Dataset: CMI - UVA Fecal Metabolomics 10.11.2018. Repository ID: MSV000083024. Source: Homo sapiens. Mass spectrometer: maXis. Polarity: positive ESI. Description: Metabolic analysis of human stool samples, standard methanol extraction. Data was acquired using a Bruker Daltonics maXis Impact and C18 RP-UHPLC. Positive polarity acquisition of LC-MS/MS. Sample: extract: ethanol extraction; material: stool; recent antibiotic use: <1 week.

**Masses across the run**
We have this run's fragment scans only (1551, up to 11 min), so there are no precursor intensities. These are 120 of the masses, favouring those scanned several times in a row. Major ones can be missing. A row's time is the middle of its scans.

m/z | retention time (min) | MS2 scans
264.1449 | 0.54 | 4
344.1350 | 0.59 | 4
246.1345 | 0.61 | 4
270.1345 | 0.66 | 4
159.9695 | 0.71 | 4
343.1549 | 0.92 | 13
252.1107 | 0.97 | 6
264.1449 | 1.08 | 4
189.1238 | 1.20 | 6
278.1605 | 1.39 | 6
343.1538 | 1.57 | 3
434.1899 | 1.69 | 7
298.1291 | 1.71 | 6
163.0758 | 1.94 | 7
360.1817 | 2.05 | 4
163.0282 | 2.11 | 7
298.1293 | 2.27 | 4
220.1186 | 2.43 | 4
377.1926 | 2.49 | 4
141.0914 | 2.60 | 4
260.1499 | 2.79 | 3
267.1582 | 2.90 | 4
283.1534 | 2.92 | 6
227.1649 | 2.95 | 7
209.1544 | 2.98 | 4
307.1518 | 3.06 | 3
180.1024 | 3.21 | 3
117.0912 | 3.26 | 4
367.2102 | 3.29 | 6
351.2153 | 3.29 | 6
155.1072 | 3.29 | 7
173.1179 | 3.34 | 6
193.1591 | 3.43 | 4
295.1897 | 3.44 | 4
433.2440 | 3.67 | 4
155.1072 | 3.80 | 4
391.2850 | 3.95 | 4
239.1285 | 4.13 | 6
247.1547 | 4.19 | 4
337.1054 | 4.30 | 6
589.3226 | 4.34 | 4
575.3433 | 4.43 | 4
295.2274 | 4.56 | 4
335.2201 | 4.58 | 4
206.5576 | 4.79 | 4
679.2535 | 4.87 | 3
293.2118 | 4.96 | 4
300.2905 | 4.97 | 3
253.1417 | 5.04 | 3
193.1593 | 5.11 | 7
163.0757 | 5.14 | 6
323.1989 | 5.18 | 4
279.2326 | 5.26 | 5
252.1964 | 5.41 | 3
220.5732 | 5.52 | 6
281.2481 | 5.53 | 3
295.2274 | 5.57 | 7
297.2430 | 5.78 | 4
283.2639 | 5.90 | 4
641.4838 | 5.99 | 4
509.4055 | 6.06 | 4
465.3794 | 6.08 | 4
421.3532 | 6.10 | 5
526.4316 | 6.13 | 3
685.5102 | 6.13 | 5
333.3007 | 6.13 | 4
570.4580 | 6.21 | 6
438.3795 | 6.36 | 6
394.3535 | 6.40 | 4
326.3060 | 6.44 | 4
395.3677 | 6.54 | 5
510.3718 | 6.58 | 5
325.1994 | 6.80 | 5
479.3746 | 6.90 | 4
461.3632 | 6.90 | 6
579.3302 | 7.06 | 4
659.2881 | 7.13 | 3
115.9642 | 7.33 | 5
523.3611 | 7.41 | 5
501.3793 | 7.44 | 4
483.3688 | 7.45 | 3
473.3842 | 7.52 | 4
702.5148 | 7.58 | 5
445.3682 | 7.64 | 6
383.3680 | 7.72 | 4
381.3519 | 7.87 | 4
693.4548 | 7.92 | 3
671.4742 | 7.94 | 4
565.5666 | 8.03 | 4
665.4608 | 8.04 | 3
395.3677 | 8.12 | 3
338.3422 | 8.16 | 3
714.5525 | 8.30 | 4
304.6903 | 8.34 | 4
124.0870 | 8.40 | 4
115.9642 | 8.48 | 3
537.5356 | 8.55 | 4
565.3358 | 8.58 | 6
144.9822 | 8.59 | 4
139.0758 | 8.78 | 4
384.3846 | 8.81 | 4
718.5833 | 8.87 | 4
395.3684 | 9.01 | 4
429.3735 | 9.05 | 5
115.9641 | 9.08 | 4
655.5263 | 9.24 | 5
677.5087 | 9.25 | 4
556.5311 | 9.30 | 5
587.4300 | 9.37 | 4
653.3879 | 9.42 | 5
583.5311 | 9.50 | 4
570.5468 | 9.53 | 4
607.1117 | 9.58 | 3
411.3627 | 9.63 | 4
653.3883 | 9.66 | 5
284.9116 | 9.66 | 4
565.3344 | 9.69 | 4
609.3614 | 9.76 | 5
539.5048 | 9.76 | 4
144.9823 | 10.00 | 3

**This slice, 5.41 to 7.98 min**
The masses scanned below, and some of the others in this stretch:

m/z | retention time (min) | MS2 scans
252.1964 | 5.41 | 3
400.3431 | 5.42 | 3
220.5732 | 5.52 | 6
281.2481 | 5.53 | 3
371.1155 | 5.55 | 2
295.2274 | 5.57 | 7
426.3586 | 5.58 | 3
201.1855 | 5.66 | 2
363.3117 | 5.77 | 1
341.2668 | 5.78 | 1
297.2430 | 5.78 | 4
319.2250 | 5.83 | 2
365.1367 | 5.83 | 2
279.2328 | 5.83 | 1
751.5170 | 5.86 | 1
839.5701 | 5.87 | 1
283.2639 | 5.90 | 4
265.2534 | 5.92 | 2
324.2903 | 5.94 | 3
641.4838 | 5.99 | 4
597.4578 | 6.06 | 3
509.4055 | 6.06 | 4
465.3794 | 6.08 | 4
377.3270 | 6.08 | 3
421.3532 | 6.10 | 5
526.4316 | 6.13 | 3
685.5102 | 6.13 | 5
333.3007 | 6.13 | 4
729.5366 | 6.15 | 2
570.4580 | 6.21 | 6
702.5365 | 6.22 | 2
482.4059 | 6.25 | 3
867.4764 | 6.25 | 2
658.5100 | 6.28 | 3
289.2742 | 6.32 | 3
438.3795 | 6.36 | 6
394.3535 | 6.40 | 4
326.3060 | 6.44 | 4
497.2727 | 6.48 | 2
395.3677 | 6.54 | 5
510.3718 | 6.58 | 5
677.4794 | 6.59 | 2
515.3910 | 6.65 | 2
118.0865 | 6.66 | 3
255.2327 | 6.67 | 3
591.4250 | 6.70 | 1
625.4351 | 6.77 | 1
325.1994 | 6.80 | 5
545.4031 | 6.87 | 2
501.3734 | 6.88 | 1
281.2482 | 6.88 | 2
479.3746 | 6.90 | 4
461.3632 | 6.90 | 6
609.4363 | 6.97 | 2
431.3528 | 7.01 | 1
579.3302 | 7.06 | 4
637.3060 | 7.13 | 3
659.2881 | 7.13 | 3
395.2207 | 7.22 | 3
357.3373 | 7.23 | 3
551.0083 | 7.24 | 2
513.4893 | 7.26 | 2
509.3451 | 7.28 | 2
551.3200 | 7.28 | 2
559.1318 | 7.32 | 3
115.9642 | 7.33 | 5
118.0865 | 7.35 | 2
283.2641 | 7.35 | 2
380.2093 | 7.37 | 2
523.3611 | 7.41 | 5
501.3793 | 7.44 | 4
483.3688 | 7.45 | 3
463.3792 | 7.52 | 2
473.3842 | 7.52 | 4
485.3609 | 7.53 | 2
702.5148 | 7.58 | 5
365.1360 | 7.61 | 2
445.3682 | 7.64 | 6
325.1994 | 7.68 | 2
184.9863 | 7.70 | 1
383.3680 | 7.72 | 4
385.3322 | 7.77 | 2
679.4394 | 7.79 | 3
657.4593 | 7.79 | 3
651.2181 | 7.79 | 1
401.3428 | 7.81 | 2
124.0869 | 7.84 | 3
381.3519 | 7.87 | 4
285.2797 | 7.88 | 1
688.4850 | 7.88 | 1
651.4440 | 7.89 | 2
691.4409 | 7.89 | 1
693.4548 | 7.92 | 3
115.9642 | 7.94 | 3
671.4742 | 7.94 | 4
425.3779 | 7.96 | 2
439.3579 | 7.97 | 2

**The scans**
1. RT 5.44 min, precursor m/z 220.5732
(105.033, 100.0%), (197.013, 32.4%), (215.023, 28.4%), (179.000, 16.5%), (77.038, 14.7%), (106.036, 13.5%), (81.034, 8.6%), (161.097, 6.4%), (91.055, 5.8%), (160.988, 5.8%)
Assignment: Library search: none. Formula: undetermined.

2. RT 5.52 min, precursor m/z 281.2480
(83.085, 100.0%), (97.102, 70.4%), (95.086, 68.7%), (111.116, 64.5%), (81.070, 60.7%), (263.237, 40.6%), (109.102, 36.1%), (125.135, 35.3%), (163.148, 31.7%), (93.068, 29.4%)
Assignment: The ion is C18H33O2+. Class: Fatty Acyls.
Assigned peaks:
81.070 C6H9+
83.085 C6H11+
95.086 C7H11+
97.102 C7H13+
109.102 C8H13+
111.116 C8H15+
163.148 C12H19+
263.237 C18H31O+

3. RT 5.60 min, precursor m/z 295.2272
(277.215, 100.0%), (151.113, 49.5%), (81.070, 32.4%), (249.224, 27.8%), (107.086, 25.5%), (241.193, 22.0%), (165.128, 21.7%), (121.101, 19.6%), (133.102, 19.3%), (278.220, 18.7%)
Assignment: The ion is C18H31O3+.

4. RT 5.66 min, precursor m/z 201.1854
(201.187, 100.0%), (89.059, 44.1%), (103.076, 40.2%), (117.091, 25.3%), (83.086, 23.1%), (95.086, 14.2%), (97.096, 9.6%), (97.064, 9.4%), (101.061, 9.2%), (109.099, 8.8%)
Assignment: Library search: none. Formula: undetermined. Low-mass fragments fit 117.091 C6H13O2+, 103.076 C5H11O2+, 83.086 C6H11+.

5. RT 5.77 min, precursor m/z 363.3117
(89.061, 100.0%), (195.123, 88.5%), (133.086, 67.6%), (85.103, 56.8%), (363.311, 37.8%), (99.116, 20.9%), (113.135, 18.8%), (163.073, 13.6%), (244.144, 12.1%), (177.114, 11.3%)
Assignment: The ion is C20H43O5+.

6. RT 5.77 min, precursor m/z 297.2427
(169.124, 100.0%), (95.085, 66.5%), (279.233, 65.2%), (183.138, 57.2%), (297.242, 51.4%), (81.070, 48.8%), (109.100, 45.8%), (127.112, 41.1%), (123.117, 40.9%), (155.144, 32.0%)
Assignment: The ion is C18H33O3+.
Assigned peaks:
81.070 C6H9+
95.085 C7H11+
109.100 C8H13+
123.117 C9H15+
127.112 C8H15O+
155.144 C10H19O+
183.138 C11H19O2+
279.233 C18H31O2+
297.242 C18H33O3+ precursor

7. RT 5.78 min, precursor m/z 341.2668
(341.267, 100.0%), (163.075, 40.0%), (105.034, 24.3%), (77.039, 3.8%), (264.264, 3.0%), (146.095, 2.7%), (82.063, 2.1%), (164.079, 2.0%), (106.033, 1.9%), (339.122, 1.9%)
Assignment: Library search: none. Formula: undetermined. Low-mass fragments fit 77.039 C6H5+.

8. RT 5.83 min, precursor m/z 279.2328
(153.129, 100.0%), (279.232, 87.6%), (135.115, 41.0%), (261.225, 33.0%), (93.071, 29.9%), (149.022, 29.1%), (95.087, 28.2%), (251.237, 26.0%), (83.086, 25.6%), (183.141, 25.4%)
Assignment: The ion is C18H31O2+. A better scan would help confirm this.

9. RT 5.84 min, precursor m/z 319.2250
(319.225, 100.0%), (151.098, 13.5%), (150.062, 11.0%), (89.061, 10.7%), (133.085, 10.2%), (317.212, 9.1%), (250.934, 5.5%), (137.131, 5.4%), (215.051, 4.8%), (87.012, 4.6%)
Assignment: The ion is C18H32NaO3+. This ion alone may not settle the call.

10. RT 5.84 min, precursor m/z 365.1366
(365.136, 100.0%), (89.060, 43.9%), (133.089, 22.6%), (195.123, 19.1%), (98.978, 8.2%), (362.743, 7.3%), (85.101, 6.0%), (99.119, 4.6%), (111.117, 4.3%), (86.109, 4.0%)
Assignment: Best ion formula, uncertain: C20H22NaO5+.

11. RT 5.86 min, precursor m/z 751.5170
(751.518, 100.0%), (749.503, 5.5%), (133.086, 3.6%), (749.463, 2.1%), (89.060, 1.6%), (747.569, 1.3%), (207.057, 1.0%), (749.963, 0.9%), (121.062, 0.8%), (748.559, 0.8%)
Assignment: Best ion formula, uncertain: C37H76NaO13+. This ion alone may not settle the call.

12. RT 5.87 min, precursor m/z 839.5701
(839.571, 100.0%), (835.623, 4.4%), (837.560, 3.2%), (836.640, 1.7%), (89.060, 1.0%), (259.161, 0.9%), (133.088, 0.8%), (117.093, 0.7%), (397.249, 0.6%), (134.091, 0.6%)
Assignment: Best ion formula, uncertain: C41H84NaO15+. This ion alone may not settle the call.

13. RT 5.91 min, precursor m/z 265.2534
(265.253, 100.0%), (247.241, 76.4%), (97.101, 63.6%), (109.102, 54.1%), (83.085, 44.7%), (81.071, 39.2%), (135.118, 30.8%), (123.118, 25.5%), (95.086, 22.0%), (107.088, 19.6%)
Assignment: The ion is C18H33O+. A better scan would help confirm this.
Assigned peaks:
81.071 C6H9+
83.085 C6H11+
95.086 C7H11+
97.101 C7H13+
109.102 C8H13+
265.253 C18H33O+ precursor

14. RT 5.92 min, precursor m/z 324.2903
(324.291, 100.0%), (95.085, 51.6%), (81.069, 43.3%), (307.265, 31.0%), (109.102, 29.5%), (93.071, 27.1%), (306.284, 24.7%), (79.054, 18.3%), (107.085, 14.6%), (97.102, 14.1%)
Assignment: The ion is C20H38NO2+. Class: Organonitrogen compounds.
Assigned peaks:
79.054 C6H7+
81.069 C6H9+
93.071 C7H9+
95.085 C7H11+
97.102 C7H13+
107.085 C8H11+
109.102 C8H13+
307.265 C20H35O2+
324.291 C20H38NO2+ precursor

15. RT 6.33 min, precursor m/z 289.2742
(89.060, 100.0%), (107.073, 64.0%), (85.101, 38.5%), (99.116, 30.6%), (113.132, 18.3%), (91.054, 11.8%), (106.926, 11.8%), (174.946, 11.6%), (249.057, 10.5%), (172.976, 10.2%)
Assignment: Likely formula C17H36O3 ([M+H]+, ion C17H37O3+).
Ranked candidates for C17H36O3 [M+H]+:
2-(2-tridecoxyethoxy)ethanol, CCCCCCCCCCCCCOCCOCCO: 0.44
something else: 0.56
Assigned peaks:
85.101 C6H13+
113.132 C8H17+

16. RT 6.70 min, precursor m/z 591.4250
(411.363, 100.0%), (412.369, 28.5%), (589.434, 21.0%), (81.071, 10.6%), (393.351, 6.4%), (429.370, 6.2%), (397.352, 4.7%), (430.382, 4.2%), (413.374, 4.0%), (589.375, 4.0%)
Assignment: Likely formula C35H58O7 ([M+H]+, ion C35H59O7+).
Ranked candidates for C35H58O7 [M+H]+:
CCC(CCC(C)C1CCC2C3C(=O)C=C4CC(OC5OC(CO)C(O)C(O)C5O)CCC4(C)C3CCC12C)C(C)C: 0.47
something else: 0.53
Assigned peaks:
81.071 C6H9+
393.351 C29H45+
411.363 C29H47O+

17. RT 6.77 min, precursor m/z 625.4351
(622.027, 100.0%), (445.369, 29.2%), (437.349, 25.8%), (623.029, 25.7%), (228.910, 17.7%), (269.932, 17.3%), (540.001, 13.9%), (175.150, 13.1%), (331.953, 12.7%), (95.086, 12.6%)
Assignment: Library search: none. Formula: undetermined. Low-mass fragments fit 95.086 C7H11+.

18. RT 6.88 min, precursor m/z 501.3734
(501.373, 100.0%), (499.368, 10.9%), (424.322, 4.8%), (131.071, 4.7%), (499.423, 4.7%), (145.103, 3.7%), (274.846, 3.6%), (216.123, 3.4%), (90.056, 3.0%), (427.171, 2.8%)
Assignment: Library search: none. Formula: undetermined. Low-mass fragments fit 131.071 C6H11O3+.

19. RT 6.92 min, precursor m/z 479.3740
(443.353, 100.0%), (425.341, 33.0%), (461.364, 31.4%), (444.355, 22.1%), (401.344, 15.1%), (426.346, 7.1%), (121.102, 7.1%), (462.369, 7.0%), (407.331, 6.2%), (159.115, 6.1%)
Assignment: Likely formula C29H50O5 ([M+H]+, ion C29H51O5+). Class: Steroids and steroid derivatives.
Assigned peaks:
407.331 C29H43O+
425.341 C29H45O2+
443.353 C29H47O3+
461.364 C29H49O4+

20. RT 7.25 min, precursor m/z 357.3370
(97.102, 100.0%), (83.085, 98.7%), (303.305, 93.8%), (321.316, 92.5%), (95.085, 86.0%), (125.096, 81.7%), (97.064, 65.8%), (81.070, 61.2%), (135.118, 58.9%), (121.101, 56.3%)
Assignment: Likely formula C22H44O3 ([M+H]+, ion C22H45O3+). Class: Fatty Acyls.
Ranked candidates for C22H44O3 [M+H]+:
22-hydroxydocosanoate, O=C(O)CCCCCCCCCCCCCCCCCCCCCO: 0.31
9-hydroxydocosanoic acid, CCCCCCCCCCCCCC(O)CCCCCCCC(=O)O: 0.03
something else: 0.66
Assigned peaks:
81.070 C6H9+
95.085 C7H11+
97.102 C7H13+
121.101 C9H13+
125.096 C8H13O+
135.118 C10H15+
303.305 C22H39+
321.316 C22H41O+

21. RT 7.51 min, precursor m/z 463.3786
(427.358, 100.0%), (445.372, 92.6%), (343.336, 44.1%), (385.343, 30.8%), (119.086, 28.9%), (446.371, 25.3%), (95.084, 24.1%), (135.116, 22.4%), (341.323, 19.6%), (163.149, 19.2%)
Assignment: Likely formula C29H50O4 ([M+H]+, ion C29H51O4+).

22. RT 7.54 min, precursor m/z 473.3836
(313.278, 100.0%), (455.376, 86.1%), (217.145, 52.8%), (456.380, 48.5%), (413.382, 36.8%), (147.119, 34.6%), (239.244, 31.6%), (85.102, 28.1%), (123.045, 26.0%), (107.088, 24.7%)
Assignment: The ion is C27H53O6+. A better scan would help confirm this. Much of the strong signal is not assigned to this ion.

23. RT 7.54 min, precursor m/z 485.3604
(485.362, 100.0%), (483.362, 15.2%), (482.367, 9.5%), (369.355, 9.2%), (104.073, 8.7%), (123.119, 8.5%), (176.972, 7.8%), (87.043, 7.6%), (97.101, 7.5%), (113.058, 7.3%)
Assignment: Appears at about the same time as scan 21, and the two masses fit one molecule, C29H50O4, as [M+H]+ there and [M+Na]+ here. The ion is then C29H50NaO4+.

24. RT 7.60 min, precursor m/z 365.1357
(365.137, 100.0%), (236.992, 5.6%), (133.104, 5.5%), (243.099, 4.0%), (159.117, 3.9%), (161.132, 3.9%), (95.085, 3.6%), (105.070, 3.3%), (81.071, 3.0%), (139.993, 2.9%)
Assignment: Best ion formula, uncertain: C20H22NaO5+. A better scan would help confirm this.

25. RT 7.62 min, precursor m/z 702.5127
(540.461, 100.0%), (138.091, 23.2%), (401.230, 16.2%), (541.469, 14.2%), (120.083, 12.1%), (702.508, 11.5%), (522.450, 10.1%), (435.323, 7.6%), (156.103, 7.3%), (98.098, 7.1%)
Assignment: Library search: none. Formula: undetermined. Mass differences fit C6H10O5 to 540.461, C6H12O6 to 522.450. Low-mass fragments fit 138.091 C8H12NO+.

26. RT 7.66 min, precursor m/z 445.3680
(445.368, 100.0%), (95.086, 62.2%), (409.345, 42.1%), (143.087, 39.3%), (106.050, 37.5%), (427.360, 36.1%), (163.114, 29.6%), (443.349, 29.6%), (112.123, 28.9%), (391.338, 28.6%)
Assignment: The ion is C29H49O3+. Much of the strong signal is not assigned to this ion.

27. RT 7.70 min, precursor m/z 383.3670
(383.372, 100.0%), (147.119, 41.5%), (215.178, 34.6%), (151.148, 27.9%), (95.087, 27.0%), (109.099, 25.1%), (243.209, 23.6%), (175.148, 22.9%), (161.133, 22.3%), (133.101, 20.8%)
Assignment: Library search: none. Formula: undetermined. Low-mass fragments fit 151.148 C11H19+, 133.101 C10H13+.

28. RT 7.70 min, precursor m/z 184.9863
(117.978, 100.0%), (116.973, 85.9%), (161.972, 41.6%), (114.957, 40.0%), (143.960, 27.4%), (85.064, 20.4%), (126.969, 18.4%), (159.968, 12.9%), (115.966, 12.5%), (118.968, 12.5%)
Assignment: Likely inorganic or metal-containing ion.

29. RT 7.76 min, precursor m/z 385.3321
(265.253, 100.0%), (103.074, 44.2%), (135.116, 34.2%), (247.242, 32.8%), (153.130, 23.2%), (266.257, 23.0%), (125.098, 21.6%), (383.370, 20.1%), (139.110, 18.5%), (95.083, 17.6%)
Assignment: A weak lead: MG 20:1, C23H44O4, [M+H]+. Much of the strong signal is not assigned to this ion.

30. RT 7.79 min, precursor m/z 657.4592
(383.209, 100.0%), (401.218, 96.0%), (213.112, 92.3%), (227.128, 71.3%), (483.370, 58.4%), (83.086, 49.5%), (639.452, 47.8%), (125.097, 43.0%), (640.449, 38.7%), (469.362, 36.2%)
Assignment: The ion is C36H65O10+. Class: Glycerolipids. A better scan would help confirm this.
Assigned peaks:
83.086 C6H11+
125.097 C8H13O+
213.112 C11H17O4+
227.128 C12H19O4+
401.218 C20H33O8+
483.370 C28H51O6+

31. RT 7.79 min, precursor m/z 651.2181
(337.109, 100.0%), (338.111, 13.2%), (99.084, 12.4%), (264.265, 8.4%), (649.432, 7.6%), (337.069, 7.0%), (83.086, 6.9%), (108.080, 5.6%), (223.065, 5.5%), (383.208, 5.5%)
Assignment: Best ion formula, uncertain: C36H36NaO10+. A better scan would help confirm this.
Assigned peaks:
83.086 C6H11+
337.069 C17H14NaO6+
337.109 C20H17O5+

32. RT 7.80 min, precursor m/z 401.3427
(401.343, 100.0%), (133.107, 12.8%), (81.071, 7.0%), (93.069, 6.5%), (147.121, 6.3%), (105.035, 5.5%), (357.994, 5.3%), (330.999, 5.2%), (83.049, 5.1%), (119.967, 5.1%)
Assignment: Best ion formula, uncertain: C27H45O2+.

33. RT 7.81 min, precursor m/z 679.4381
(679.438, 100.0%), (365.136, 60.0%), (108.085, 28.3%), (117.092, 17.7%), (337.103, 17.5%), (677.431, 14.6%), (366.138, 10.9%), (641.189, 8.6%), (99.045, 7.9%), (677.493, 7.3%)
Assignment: Best ion formula, uncertain: C36H64NaO10+. This ion alone may not settle the call.

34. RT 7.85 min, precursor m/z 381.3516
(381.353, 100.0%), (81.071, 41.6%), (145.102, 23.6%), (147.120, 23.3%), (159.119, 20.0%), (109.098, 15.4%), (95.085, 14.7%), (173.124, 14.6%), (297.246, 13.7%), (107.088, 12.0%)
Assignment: Best ion formula, uncertain: C28H45+. A better scan would help confirm this.

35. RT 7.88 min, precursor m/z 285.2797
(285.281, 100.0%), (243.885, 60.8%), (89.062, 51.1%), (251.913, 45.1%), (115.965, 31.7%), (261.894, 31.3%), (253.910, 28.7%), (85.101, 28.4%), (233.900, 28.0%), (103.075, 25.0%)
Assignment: Best ion formula, uncertain: C18H37O2+. A better scan would help confirm this. Much of the strong signal is not assigned to this ion.

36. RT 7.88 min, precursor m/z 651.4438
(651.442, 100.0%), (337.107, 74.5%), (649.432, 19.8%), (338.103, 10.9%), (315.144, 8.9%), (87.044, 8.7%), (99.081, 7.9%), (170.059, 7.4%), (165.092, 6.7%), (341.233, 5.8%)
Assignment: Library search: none. Formula: undetermined. Low-mass fragments fit 99.081 C6H11O+, 87.044 C4H7O2+.

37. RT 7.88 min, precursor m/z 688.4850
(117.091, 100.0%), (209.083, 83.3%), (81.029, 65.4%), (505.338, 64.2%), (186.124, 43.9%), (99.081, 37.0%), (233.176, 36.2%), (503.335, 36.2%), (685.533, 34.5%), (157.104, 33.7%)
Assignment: Best ion formula, uncertain: C33H70NO13+. The call may need more than this one scan.

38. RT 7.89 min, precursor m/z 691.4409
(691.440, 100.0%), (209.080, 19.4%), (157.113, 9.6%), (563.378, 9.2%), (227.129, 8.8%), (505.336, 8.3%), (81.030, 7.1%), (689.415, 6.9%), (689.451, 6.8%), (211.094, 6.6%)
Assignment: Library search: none. Formula: undetermined.

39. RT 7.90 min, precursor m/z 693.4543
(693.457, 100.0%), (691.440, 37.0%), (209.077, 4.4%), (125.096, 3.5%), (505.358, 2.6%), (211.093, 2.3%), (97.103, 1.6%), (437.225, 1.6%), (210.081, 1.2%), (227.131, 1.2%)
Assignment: The ion is C37H66NaO10+. This ion alone may not settle the call.

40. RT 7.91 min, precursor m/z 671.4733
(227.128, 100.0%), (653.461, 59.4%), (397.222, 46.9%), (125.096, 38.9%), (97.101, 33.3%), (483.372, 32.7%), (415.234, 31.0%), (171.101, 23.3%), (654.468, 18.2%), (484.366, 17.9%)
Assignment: Best ion formula, uncertain: C37H67O10+.
Assigned peaks:
97.101 C7H13+
125.096 C8H13O+
227.128 C12H19O4+
397.222 C21H33O7+
415.234 C21H35O8+
653.461 C37H65O9+

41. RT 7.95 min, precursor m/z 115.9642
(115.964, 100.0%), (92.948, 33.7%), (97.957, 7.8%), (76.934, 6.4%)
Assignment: Likely inorganic or metal-containing ion.

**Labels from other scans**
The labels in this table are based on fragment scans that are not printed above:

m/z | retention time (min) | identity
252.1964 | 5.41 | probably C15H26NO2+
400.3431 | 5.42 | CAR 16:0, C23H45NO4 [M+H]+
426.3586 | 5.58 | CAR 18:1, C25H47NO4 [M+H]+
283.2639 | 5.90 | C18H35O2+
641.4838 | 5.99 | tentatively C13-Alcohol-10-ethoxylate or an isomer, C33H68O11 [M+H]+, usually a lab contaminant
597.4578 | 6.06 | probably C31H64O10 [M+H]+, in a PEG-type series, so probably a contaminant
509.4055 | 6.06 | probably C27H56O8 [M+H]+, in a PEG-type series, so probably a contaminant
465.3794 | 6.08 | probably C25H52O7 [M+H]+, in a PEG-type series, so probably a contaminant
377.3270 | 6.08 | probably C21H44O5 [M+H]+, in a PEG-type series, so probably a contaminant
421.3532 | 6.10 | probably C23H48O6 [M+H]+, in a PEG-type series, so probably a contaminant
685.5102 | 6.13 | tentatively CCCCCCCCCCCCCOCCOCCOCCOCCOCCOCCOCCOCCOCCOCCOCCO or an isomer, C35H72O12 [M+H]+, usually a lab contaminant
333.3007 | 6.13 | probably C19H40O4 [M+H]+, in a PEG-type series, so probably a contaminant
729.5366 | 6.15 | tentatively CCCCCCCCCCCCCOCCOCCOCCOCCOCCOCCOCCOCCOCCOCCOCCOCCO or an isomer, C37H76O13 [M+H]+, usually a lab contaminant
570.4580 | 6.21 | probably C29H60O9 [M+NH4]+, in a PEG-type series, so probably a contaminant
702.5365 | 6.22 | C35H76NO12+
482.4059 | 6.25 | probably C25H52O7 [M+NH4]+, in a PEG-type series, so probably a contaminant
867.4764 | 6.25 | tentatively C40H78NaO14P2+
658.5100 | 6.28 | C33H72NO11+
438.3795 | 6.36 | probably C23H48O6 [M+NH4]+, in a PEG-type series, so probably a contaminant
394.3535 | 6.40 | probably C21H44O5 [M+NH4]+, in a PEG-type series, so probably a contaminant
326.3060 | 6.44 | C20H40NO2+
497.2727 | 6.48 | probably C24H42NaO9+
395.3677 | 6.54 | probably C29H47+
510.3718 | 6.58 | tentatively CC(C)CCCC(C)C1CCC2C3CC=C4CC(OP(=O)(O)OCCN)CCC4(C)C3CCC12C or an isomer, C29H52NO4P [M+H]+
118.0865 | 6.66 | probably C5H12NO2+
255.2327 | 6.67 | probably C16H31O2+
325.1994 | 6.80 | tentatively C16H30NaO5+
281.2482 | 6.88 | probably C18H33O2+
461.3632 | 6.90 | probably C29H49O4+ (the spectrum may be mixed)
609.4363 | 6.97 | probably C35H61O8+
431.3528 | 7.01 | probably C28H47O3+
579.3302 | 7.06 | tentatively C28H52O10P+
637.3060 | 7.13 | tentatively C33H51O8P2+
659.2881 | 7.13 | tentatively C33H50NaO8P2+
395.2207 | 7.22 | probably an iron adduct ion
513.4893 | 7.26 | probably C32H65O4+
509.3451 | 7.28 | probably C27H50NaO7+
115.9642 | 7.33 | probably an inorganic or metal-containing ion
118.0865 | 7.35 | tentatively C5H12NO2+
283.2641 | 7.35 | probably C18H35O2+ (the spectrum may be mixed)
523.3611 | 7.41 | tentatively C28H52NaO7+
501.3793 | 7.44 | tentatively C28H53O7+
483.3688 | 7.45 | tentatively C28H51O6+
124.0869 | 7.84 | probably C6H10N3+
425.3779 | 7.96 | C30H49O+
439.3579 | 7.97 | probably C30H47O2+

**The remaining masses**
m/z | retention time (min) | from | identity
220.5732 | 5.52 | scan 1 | not assigned
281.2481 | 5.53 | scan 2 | C18H33O2+
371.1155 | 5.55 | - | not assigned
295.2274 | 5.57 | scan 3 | probably C18H31O3+
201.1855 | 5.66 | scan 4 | not assigned
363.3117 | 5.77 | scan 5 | probably C20H43O5+
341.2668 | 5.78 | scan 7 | not assigned
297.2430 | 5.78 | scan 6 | C18H33O3+
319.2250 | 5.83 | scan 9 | probably C18H32NaO3+
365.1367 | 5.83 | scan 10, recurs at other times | tentatively C20H22NaO5+ (perhaps background, or a peak's tail)
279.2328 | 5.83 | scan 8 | probably C18H31O2+
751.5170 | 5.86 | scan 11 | tentatively C37H76NaO13+
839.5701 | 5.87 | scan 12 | tentatively C41H84NaO15+
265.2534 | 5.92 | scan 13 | probably C18H33O+
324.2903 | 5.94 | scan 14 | C20H38NO2+
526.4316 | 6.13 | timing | probably [M+NH4]+ of the molecule that gives 509.4055 (C27H56O8), in a PEG-type series, so probably a contaminant
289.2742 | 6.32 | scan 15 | probably C17H36O3 [M+H]+, in a PEG-type series, so probably a contaminant
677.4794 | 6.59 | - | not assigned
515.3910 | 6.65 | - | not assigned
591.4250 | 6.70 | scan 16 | probably C35H58O7 [M+H]+
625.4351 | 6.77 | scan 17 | not assigned
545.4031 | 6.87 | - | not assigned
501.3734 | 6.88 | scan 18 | not assigned
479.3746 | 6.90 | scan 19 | probably C29H50O5 [M+H]+
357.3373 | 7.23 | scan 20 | probably C22H44O3 [M+H]+
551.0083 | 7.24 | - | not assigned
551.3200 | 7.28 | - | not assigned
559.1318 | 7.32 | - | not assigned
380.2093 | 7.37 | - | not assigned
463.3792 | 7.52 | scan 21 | probably C29H50O4 [M+H]+
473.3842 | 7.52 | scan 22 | probably C27H53O6+ (the spectrum may be mixed)
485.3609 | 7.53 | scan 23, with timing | probably [M+Na]+ of the molecule that gives 463.3792 (C29H50O4)
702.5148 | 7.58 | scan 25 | not assigned
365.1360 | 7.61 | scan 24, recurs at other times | tentatively C20H22NaO5+ (perhaps background, or a peak's tail)
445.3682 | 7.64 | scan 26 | probably C29H49O3+ (the spectrum may be mixed)
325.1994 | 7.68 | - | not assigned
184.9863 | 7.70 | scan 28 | probably an inorganic or metal-containing ion
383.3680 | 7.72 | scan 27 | not assigned
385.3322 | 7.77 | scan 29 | tentatively MG 20:1, C23H44O4 [M+H]+ (the spectrum may be mixed)
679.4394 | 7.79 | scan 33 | tentatively C36H64NaO10+
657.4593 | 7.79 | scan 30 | probably C36H65O10+
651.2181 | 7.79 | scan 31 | tentatively C36H36NaO10+
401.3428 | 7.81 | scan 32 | tentatively C27H45O2+
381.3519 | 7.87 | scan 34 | tentatively C28H45+
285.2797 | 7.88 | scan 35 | tentatively C18H37O2+ (the spectrum may be mixed)
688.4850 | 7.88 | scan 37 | tentatively C33H70NO13+
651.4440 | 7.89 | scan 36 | not assigned
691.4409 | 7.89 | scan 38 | not assigned
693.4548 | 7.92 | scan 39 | probably C37H66NaO10+
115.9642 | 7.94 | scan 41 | probably an inorganic or metal-containing ion
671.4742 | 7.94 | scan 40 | tentatively C37H67O10+

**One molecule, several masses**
- At 6.06 min, 2 masses probably come from one molecule, C27H56O8, in a PEG-type series, so probably a contaminant: 509.4055 [M+H]+ and 526.4316 [M+NH4]+.
- At 7.52 min, 2 masses probably come from one molecule, C29H50O4: 463.3792 [M+H]+ and 485.3609 [M+Na]+.